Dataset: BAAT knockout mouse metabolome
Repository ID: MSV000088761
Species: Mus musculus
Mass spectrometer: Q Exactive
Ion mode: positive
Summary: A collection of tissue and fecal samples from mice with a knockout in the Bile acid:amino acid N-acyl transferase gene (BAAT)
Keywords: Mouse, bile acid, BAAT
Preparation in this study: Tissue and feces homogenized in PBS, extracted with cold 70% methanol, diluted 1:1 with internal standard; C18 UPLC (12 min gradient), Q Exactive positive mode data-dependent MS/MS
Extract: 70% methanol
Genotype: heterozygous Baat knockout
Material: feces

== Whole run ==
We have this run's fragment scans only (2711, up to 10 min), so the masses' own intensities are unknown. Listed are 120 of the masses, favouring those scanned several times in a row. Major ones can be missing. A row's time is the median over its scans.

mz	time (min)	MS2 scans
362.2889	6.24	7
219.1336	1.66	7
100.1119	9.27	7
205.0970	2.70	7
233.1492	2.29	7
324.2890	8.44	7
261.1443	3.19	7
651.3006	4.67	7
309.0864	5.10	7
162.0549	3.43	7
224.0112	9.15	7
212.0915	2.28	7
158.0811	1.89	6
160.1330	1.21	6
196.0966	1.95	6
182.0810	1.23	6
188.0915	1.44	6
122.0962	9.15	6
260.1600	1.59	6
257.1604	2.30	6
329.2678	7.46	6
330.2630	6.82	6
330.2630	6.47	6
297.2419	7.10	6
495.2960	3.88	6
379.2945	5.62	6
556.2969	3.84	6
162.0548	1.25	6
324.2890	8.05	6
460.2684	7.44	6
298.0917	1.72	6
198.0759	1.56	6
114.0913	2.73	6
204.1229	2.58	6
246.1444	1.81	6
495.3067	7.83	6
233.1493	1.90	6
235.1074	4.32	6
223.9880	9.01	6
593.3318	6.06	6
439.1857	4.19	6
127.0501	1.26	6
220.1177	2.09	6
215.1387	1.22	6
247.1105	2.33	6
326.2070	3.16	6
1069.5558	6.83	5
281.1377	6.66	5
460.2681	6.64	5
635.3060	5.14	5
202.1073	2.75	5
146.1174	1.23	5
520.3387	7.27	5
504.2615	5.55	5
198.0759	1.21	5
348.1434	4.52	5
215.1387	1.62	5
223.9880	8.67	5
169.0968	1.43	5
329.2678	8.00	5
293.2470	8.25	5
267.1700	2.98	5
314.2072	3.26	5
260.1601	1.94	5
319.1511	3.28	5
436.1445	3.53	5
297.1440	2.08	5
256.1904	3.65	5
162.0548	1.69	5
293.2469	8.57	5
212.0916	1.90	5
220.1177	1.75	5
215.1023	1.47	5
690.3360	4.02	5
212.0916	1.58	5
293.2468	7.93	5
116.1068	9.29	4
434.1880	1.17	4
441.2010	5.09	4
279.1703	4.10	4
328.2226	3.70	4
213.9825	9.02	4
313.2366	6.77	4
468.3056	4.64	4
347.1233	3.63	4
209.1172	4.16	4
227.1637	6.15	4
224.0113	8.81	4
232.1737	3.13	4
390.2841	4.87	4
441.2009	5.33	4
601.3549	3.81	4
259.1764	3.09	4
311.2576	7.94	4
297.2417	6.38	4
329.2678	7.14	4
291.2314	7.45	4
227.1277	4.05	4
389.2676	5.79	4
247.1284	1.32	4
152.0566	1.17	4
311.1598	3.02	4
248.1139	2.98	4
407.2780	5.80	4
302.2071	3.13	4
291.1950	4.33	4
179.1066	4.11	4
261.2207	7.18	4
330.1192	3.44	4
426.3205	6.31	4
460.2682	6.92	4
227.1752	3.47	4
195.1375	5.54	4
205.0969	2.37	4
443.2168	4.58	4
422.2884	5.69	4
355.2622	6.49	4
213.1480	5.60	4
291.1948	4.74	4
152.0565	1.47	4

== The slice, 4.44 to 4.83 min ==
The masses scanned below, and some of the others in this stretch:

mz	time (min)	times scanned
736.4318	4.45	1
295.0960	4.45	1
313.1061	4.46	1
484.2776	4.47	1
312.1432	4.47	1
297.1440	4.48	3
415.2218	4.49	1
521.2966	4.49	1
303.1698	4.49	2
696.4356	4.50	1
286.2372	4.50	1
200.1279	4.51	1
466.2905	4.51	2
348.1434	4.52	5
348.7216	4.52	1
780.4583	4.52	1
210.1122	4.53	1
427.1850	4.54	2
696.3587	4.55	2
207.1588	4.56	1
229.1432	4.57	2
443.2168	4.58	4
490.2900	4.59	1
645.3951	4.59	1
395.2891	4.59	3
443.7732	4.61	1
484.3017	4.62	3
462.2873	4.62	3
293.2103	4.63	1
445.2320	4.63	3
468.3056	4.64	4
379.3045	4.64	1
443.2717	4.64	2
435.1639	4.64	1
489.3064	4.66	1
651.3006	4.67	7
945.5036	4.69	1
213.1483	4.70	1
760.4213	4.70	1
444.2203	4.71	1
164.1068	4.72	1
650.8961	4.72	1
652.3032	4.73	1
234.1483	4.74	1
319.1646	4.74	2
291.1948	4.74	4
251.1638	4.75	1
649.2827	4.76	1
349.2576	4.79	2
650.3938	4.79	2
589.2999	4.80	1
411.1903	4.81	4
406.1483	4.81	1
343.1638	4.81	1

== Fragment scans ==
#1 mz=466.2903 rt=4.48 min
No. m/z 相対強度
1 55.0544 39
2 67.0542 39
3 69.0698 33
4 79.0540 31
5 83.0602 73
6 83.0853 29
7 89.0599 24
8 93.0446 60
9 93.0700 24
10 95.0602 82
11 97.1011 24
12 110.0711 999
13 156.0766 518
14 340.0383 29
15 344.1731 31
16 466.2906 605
Ion formula probably C24H40N3O6+. Class: Carboxylic acids and derivatives.
Fragment ions:
83.0602 C4H7N2+
93.0446 C5H5N2+
95.0602 C5H7N2+
110.0711 C5H8N3+
156.0766 C6H10N3O2+
466.2906 C24H40N3O6+ precursor

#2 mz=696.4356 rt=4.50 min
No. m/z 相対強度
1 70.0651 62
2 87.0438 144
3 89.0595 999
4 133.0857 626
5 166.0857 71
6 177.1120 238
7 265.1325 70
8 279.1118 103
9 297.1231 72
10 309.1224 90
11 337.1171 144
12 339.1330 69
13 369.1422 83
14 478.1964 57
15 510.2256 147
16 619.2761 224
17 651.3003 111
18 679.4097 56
Tentatively HO-PEG15-OH, OCCOCCOCCOCCOCCOCCOCCOCCOCCOCCOCCOCCOCCOCCOCCO (C30H62O16, [M+NH4]+).
Fragment ions:
87.0438 C4H7O2+
89.0595 C4H9O2+
133.0857 C6H13O3+
166.0857 C9H12NO2+
177.1120 C8H17O4+
679.4097 C30H63O16+
Possible structures for C30H62O16 [M+NH4]+ (probability):
HO-PEG15-OH, OCCOCCOCCOCCOCCOCCOCCOCCOCCOCCOCCOCCOCCOCCOCCO 0.51
not listed 0.49

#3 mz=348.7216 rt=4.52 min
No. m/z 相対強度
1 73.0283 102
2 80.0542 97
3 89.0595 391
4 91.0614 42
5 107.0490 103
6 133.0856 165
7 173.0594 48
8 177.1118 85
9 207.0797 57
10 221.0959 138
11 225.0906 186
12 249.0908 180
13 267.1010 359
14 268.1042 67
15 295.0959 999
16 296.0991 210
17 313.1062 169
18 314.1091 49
Small ions: 133.0856 C6H13O3+, 107.0490 C7H7O+, 89.0595 C4H9O2+, 73.0283 C3H5O2+. Possible markers: 133.0856 (polyethylene glycol unit), 89.0595 (polyethylene glycol unit).

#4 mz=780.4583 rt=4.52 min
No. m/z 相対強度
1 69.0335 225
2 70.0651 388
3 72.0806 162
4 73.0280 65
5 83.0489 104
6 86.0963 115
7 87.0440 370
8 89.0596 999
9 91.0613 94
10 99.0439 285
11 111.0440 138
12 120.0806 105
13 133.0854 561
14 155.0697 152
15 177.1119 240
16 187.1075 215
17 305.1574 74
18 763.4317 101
Precursor loses NH3 to 763.4317. Small ions: 155.0697 C8H11O3+, 133.0854 C6H13O3+, 120.0806 C8H10N+, 111.0440 C6H7O2+, 99.0439 C5H7O2+, 89.0596 C4H9O2+, 87.0440 C4H7O2+, 86.0963 C5H12N+, 83.0489 C5H7O+, 73.0280 C3H5O2+, 72.0806 C4H10N+, 70.0651 C4H8N+, 69.0335 C4H5O+. Possible markers: 133.0854 (polyethylene glycol unit), 89.0596 (polyethylene glycol unit), 70.0651 (proline immonium).

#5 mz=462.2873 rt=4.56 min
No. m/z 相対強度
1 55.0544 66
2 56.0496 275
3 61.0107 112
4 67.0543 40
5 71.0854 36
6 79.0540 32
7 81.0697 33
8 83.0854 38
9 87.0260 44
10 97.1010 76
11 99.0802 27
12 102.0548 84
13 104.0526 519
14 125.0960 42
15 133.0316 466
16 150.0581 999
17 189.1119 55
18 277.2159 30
Ion formula probably C23H44NO6S+.
Fragment ions:
55.0544 C4H7+
56.0496 C3H6N+
61.0107 C2H5S+
67.0543 C5H7+
87.0260 C4H7S+
97.1010 C7H13+
102.0548 C4H8NO2+
104.0526 C4H10NS+
125.0960 C8H13O+
133.0316 C5H9O2S+
150.0581 C5H12NO2S+
189.1119 C9H17O4+

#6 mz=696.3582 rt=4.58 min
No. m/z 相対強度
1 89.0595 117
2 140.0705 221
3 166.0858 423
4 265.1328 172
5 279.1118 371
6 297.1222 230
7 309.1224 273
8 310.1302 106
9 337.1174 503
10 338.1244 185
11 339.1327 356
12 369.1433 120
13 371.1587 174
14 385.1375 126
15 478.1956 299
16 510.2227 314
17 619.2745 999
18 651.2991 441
Ion formula probably C34H51N5NaO9+. This ion alone may not settle the call.
Fragment ions:
140.0705 C7H10NO2+
166.0858 C9H12NO2+
265.1328 C17H17N2O+
279.1118 C17H15N2O2+
297.1222 C17H17N2O3+
309.1224 C18H17N2O3+
337.1174 C19H17N2O4+
338.1244 C17H16N5O3+
339.1327 C19H19N2O4+
369.1433 C20H21N2O5+
371.1587 C20H23N2O5+
510.2227 C27H32N3O7+
651.2991 C32H44N4NaO9+

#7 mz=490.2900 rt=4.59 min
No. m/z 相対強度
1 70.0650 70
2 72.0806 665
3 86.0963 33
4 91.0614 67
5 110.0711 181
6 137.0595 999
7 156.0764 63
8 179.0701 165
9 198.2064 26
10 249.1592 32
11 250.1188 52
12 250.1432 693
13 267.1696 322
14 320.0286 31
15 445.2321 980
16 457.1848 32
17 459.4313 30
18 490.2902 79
Precursor loses C2H7N to 445.2321. Small ions: 156.0764 C6H10N3O2+, 110.0711 C5H8N3+, 72.0806 C4H10N+, 70.0650 C4H8N+. Possible markers: 110.0711 (histidine immonium). Tentative formulas, best first: C26H40N3O6+, score 0.49.

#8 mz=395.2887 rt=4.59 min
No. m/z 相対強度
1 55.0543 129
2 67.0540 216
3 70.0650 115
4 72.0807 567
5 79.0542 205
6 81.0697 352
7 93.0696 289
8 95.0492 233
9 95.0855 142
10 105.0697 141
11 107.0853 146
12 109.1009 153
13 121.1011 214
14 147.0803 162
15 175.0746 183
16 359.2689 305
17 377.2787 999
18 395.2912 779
Ion C22H39N2O4+, likely [M+H]+ of C22H38N2O4; structure open. This scan alone may not settle the call.
Fragment ions:
55.0543 C4H7+
67.0540 C5H7+
70.0650 C4H8N+
72.0807 C4H10N+
79.0542 C6H7+
81.0697 C6H9+
93.0696 C7H9+
95.0492 C6H7O+
95.0855 C7H11+
105.0697 C8H9+
107.0853 C8H11+
109.1009 C8H13+
121.1011 C9H13+
147.0803 C10H11O+
175.0746 C11H11O2+
359.2689 C22H35N2O2+
377.2787 C22H37N2O3+
395.2912 C22H39N2O4+ precursor

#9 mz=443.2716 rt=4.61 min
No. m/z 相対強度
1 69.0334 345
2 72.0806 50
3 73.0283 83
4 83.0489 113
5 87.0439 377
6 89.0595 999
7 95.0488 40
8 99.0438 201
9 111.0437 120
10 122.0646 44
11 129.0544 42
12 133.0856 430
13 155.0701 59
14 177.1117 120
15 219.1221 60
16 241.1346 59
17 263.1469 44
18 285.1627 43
Small ions: 155.0701 C8H11O3+, 133.0856 C6H13O3+, 111.0437 C6H7O2+, 99.0438 C5H7O2+, 89.0595 C4H9O2+, 87.0439 C4H7O2+, 83.0489 C5H7O+, 73.0283 C3H5O2+, 69.0334 C4H5O+. Possible markers: 133.0856 (polyethylene glycol unit), 89.0595 (polyethylene glycol unit).

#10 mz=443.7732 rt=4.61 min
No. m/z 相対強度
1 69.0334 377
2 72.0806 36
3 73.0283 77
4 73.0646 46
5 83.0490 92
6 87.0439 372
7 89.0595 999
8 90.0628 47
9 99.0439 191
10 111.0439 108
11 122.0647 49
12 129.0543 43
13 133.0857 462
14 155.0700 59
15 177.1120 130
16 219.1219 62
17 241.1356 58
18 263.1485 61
Small ions: 155.0700 C8H11O3+, 133.0857 C6H13O3+, 111.0439 C6H7O2+, 99.0439 C5H7O2+, 89.0595 C4H9O2+, 87.0439 C4H7O2+, 83.0490 C5H7O+, 73.0283 C3H5O2+, 69.0334 C4H5O+. Possible markers: 133.0857 (polyethylene glycol unit), 89.0595 (polyethylene glycol unit).

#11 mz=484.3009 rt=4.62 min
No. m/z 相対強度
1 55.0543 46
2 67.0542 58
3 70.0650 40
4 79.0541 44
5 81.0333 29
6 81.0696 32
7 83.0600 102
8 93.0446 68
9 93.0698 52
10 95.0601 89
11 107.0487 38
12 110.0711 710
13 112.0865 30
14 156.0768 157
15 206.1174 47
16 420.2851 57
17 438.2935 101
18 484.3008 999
Ion C24H42N3O7+, likely [M+H]+ of C24H41N3O7; structure open. Class: Carboxylic acids and derivatives. This scan alone may not settle the call.
Fragment ions:
55.0543 C4H7+
67.0542 C5H7+
70.0650 C4H8N+
79.0541 C6H7+
81.0333 C5H5O+
81.0696 C6H9+
83.0600 C4H7N2+
93.0446 C5H5N2+
93.0698 C7H9+
95.0601 C5H7N2+
107.0487 C7H7O+
110.0711 C5H8N3+
112.0865 C5H10N3+
156.0768 C6H10N3O2+
206.1174 C12H16NO2+
420.2851 C23H38N3O4+
484.3008 C24H42N3O7+ precursor

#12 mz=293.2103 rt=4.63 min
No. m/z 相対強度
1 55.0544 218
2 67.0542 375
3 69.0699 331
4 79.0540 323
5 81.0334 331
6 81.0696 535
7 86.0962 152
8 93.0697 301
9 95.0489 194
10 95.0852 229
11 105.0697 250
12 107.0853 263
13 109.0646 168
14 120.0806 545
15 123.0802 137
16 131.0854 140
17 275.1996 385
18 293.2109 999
Precursor loses H2O to 275.1996. Small ions: 131.0854 C10H11+, 123.0802 C8H11O+, 109.0646 C7H9O+, 107.0853 C8H11+, 105.0697 C8H9+, 95.0852 C7H11+, 95.0489 C6H7O+, 93.0697 C7H9+, 86.0962 C5H12N+, 81.0696 C6H9+, 81.0334 C5H5O+, 79.0540 C6H7+, 69.0699 C5H9+, 67.0542 C5H7+, 55.0544 C4H7+. Possible markers: 86.0962 (leucine or isoleucine immonium).

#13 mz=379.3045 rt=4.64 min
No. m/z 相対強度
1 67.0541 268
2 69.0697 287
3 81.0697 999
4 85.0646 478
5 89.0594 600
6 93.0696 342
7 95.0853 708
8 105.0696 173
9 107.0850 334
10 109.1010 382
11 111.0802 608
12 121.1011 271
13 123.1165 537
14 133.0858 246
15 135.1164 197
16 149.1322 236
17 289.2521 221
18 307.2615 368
Small ions: 149.1322 C11H17+, 135.1164 C10H15+, 133.0858 C6H13O3+, 123.1165 C9H15+, 121.1011 C9H13+, 111.0802 C7H11O+, 109.1010 C8H13+, 107.0850 C8H11+, 105.0696 C8H9+, 95.0853 C7H11+, 93.0696 C7H9+, 89.0594 C4H9O2+, 85.0646 C5H9O+, 81.0697 C6H9+, 69.0697 C5H9+, 67.0541 C5H7+. Possible markers: 133.0858 (polyethylene glycol unit), 89.0594 (polyethylene glycol unit).

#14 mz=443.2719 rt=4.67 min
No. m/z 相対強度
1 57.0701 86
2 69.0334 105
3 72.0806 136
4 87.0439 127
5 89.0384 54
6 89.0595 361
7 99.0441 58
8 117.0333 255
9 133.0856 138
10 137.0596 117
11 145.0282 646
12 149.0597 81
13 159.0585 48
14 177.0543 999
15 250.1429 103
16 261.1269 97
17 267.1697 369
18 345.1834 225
Small ions: 137.0596 C8H9O2+, 133.0856 C6H13O3+, 99.0441 C5H7O2+, 89.0595 C4H9O2+, 89.0384 C7H5+, 87.0439 C4H7O2+, 72.0806 C4H10N+, 69.0334 C4H5O+, 57.0701 C4H9+. Possible markers: 89.0595 (polyethylene glycol unit).

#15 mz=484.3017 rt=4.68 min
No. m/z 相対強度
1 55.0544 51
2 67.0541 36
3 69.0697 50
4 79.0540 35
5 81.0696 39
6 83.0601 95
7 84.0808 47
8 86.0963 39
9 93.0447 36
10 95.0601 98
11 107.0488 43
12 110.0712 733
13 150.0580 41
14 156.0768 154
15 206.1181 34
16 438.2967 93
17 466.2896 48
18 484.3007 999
Ion C24H42N3O7+, likely [M+H]+ of C24H41N3O7; structure open. Class: Carboxylic acids and derivatives. This scan alone may not settle the call.
Fragment ions:
55.0544 C4H7+
67.0541 C5H7+
69.0697 C5H9+
79.0540 C6H7+
81.0696 C6H9+
83.0601 C4H7N2+
84.0808 C5H10N+
86.0963 C5H12N+
93.0447 C5H5N2+
95.0601 C5H7N2+
107.0488 C7H7O+
110.0712 C5H8N3+
156.0768 C6H10N3O2+
206.1181 C12H16NO2+
438.2967 C23H40N3O5+
466.2896 C24H40N3O6+
484.3007 C24H42N3O7+ precursor

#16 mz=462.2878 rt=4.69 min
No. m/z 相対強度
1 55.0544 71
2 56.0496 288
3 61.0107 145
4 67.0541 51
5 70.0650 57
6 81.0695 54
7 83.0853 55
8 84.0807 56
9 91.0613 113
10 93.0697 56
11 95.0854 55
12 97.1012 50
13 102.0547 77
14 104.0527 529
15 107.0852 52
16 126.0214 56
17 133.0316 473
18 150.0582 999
Ion formula probably C23H44NO6S+.
Fragment ions:
55.0544 C4H7+
56.0496 C3H6N+
61.0107 C2H5S+
67.0541 C5H7+
70.0650 C4H8N+
81.0695 C6H9+
83.0853 C6H11+
84.0807 C5H10N+
93.0697 C7H9+
95.0854 C7H11+
97.1012 C7H13+
102.0547 C4H8NO2+
104.0527 C4H10NS+
107.0852 C8H11+
126.0214 C2H8NO3S+
133.0316 C5H9O2S+
150.0582 C5H12NO2S+

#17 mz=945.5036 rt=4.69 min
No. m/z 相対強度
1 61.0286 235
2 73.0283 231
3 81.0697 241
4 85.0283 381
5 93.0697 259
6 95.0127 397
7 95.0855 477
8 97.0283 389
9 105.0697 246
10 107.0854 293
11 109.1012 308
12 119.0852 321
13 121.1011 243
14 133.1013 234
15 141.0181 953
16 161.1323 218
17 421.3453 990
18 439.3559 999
Ion C47H77O19+, likely [M+H]+ of C47H76O19; structure open.
Fragment ions:
61.0286 C2H5O2+
73.0283 C3H5O2+
81.0697 C6H9+
85.0283 C4H5O2+
93.0697 C7H9+
95.0127 C5H3O2+
95.0855 C7H11+
97.0283 C5H5O2+
105.0697 C8H9+
107.0854 C8H11+
109.1012 C8H13+
119.0852 C9H11+
121.1011 C9H13+
133.1013 C10H13+
141.0181 C6H5O4+
161.1323 C12H17+
421.3453 C30H45O+
439.3559 C30H47O2+
Possible structures for C47H76O19 [M+H]+ (probability):
Kudzusaponin SA2, CC1(C)CC2C3=CCC4C5(C)CCC(OC6OC(C(=O)O)C(O)C(O)C6OC6OC(CO)C(O)C(O)C6O)C(C)(CO)C5CCC4(C)C3(C)CCC2(C)C(OC2OCC(O)C(O)C2O)C1O 0.15
not listed 0.85

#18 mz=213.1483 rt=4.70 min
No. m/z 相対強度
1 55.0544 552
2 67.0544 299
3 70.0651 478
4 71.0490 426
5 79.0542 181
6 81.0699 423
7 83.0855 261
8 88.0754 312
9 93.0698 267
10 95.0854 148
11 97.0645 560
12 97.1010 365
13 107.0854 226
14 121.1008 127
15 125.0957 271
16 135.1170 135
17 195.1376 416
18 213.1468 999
Precursor loses H2O to 195.1376. Small ions: 135.1170 C10H15+, 125.0957 C8H13O+, 121.1008 C9H13+, 107.0854 C8H11+, 97.1010 C7H13+, 97.0645 C6H9O+, 95.0854 C7H11+, 93.0698 C7H9+, 83.0855 C6H11+, 81.0699 C6H9+, 79.0542 C6H7+, 71.0490 C4H7O+, 67.0544 C5H7+, 55.0544 C4H7+.

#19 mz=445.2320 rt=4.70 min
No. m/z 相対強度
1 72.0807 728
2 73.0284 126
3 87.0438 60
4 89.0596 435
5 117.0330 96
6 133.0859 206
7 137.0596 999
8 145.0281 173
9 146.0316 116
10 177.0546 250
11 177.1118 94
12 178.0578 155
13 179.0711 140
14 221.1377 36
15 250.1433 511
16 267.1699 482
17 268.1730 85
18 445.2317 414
Tentatively JBIR-94, COc1cc(CCC(=O)NCCCCNC(=O)CCc2ccc(O)c(OC)c2)ccc1O or a related isomer (C24H32N2O6, [M+H]+).
Fragment ions:
72.0807 C4H10N+
73.0284 C3H5O2+
87.0438 C4H7O2+
117.0330 C8H5O+
137.0596 C8H9O2+
145.0281 C9H5O2+
177.0546 C10H9O3+
250.1433 C14H20NO3+
267.1699 C14H23N2O3+
445.2317 C24H33N2O6+ precursor
Possible structures for C24H32N2O6 [M+H]+ (probability):
JBIR-94, COc1cc(CCC(=O)NCCCCNC(=O)CCc2ccc(O)c(OC)c2)ccc1O 0.41
COc1ccc(CCC(=O)NCCCCNC(=O)CCc2ccc(OC)c(O)c2)cc1O (in silico) 0.03
not listed 0.56

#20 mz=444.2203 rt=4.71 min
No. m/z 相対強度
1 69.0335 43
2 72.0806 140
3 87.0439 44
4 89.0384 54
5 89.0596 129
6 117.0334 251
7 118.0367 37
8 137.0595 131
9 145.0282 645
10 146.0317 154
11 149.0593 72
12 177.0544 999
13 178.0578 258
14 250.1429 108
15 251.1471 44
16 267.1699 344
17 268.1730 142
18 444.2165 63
Ion formula probably C24H31N2O6+. The selected precursor is its M+1 isotope peak.

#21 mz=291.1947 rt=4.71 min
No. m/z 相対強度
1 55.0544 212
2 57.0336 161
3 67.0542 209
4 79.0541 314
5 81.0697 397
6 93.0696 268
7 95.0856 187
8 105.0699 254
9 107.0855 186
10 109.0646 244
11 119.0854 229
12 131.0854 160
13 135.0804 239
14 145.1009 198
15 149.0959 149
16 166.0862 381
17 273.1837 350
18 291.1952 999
Precursor loses H2O to 273.1837. Small ions: 149.0959 C10H13O+, 145.1009 C11H13+, 135.0804 C9H11O+, 131.0854 C10H11+, 119.0854 C9H11+, 109.0646 C7H9O+, 107.0855 C8H11+, 105.0699 C8H9+, 95.0856 C7H11+, 93.0696 C7H9+, 81.0697 C6H9+, 79.0541 C6H7+, 67.0542 C5H7+, 57.0336 C3H5O+, 55.0544 C4H7+.

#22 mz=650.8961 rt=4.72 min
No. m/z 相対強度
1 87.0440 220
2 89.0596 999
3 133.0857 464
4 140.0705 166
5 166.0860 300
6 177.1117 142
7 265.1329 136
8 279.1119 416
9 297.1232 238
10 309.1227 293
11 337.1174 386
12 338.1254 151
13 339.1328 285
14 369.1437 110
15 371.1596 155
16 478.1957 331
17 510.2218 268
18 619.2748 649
Small ions: 140.0705 C7H10NO2+, 133.0857 C6H13O3+, 89.0596 C4H9O2+, 87.0440 C4H7O2+. Possible markers: 133.0857 (polyethylene glycol unit), 89.0596 (polyethylene glycol unit).

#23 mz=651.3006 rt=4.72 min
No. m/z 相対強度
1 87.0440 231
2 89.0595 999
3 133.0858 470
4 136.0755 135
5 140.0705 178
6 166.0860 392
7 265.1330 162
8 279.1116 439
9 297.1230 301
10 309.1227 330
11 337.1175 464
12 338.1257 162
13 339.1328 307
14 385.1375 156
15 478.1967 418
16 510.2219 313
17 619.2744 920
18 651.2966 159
Ion formula probably C34H43N4O9+.
Fragment ions:
87.0440 C4H7O2+
136.0755 C8H10NO+
140.0705 C7H10NO2+
166.0860 C9H12NO2+
265.1330 C17H17N2O+
279.1116 C17H15N2O2+
297.1230 C17H17N2O3+
309.1227 C18H17N2O3+
337.1175 C19H17N2O4+
338.1257 C19H18N2O4+•
339.1328 C19H19N2O4+
385.1375 C20H21N2O6+
478.1967 C26H28N3O6+
510.2219 C27H32N3O7+
619.2744 C33H39N4O8+
651.2966 C34H43N4O9+ precursor

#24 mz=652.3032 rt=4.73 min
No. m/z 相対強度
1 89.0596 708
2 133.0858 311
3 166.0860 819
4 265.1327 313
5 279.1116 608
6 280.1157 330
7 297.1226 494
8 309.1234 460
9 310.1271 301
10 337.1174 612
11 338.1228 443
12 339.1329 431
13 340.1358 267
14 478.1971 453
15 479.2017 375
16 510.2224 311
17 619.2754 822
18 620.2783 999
Precursor loses CH4O to 620.2783. Small ions: 133.0858 C6H13O3+, 89.0596 C4H9O2+. Possible markers: 133.0858 (polyethylene glycol unit), 89.0596 (polyethylene glycol unit).

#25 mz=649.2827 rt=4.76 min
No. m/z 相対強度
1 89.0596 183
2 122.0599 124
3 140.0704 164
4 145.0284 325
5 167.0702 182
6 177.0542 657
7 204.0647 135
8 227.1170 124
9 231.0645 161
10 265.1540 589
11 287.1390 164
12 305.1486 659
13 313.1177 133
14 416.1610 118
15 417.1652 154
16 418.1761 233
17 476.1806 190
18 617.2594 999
Ion formula probably C34H41N4O9+.
Fragment ions:
122.0599 C7H8NO+
140.0704 C7H10NO2+
145.0284 C9H5O2+
167.0702 C9H11O3+
177.0542 C10H9O3+
204.0647 C11H10NO3+
227.1170 C14H15N2O+
231.0645 C13H11O4+
265.1540 C14H21N2O3+
287.1390 C16H19N2O3+
305.1486 C16H21N2O4+
313.1177 C17H17N2O4+
417.1652 C21H25N2O7+
418.1761 C24H24N3O4+
476.1806 C26H26N3O6+
617.2594 C33H37N4O8+

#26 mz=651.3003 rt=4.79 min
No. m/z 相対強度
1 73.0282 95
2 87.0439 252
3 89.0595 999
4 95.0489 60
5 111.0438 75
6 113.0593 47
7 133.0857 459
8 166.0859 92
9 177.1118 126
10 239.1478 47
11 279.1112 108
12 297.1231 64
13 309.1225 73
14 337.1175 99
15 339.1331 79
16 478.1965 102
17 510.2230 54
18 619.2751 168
Ion C34H43N4O9+, likely [M+H]+ of C34H42N4O9; structure open. This scan alone may not settle the call.
Fragment ions:
73.0282 C3H5O2+
87.0439 C4H7O2+
95.0489 C6H7O+
111.0438 C6H7O2+
113.0593 C6H9O2+
166.0859 C9H12NO2+
239.1478 C10H23O6+
297.1231 C17H17N2O3+
309.1225 C18H17N2O3+
337.1175 C19H17N2O4+
339.1331 C19H19N2O4+
478.1965 C26H28N3O6+
510.2230 C27H32N3O7+
619.2751 C33H39N4O8+

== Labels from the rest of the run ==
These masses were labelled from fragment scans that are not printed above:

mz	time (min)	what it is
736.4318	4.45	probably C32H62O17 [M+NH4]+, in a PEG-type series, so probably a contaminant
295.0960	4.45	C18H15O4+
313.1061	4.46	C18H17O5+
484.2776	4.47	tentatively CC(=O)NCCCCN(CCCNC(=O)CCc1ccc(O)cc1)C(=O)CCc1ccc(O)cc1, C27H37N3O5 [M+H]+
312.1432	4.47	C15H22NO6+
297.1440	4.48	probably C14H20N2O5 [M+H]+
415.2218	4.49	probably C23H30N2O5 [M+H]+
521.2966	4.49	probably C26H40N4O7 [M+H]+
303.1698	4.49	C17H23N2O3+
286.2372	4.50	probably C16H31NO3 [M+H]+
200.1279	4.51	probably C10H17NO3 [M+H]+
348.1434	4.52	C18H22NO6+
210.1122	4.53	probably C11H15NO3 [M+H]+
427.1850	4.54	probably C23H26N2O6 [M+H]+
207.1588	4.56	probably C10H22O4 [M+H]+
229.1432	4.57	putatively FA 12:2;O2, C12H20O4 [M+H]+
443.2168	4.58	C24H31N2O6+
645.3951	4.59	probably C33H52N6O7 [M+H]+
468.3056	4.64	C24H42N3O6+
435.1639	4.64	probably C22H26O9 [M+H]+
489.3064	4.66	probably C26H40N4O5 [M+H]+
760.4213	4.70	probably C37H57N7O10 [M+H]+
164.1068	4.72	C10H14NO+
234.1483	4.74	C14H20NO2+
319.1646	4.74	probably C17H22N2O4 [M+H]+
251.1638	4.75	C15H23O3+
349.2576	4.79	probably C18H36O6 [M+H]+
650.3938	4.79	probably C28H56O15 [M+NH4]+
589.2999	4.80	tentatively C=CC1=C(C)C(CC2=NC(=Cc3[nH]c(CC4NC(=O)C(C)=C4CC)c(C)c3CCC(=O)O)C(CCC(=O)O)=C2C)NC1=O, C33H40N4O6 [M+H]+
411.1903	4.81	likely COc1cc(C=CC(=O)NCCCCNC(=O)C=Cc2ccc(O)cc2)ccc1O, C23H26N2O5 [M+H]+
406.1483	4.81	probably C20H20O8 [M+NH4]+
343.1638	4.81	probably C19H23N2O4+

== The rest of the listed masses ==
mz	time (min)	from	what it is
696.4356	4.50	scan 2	tentatively HO-PEG15-OH, C30H62O16 [M+NH4]+, usually a lab contaminant
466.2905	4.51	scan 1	tentatively C24H40N3O6+
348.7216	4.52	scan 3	unknown
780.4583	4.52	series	probably an ethoxylated polymer, in a series with steps of C2H4O
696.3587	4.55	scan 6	tentatively C34H51N5NaO9+
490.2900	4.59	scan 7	unknown
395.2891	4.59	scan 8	probably C22H38N2O4 [M+H]+
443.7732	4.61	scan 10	unknown
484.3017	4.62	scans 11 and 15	probably C24H41N3O7 [M+H]+
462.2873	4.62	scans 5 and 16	tentatively C23H44NO6S+
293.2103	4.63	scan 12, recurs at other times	unknown (perhaps background, or a peak's tail)
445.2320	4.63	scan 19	tentatively JBIR-94 or an isomer, C24H32N2O6 [M+H]+
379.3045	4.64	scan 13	unknown
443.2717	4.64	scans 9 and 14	unknown
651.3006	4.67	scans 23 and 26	probably C34H42N4O9 [M+H]+
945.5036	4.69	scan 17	probably C47H76O19 [M+H]+
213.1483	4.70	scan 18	unknown
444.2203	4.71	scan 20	perhaps an isotope peak of C24H31N2O6+
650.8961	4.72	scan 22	unknown
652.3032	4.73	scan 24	unknown
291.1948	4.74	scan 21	unknown
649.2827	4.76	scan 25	tentatively C34H41N4O9+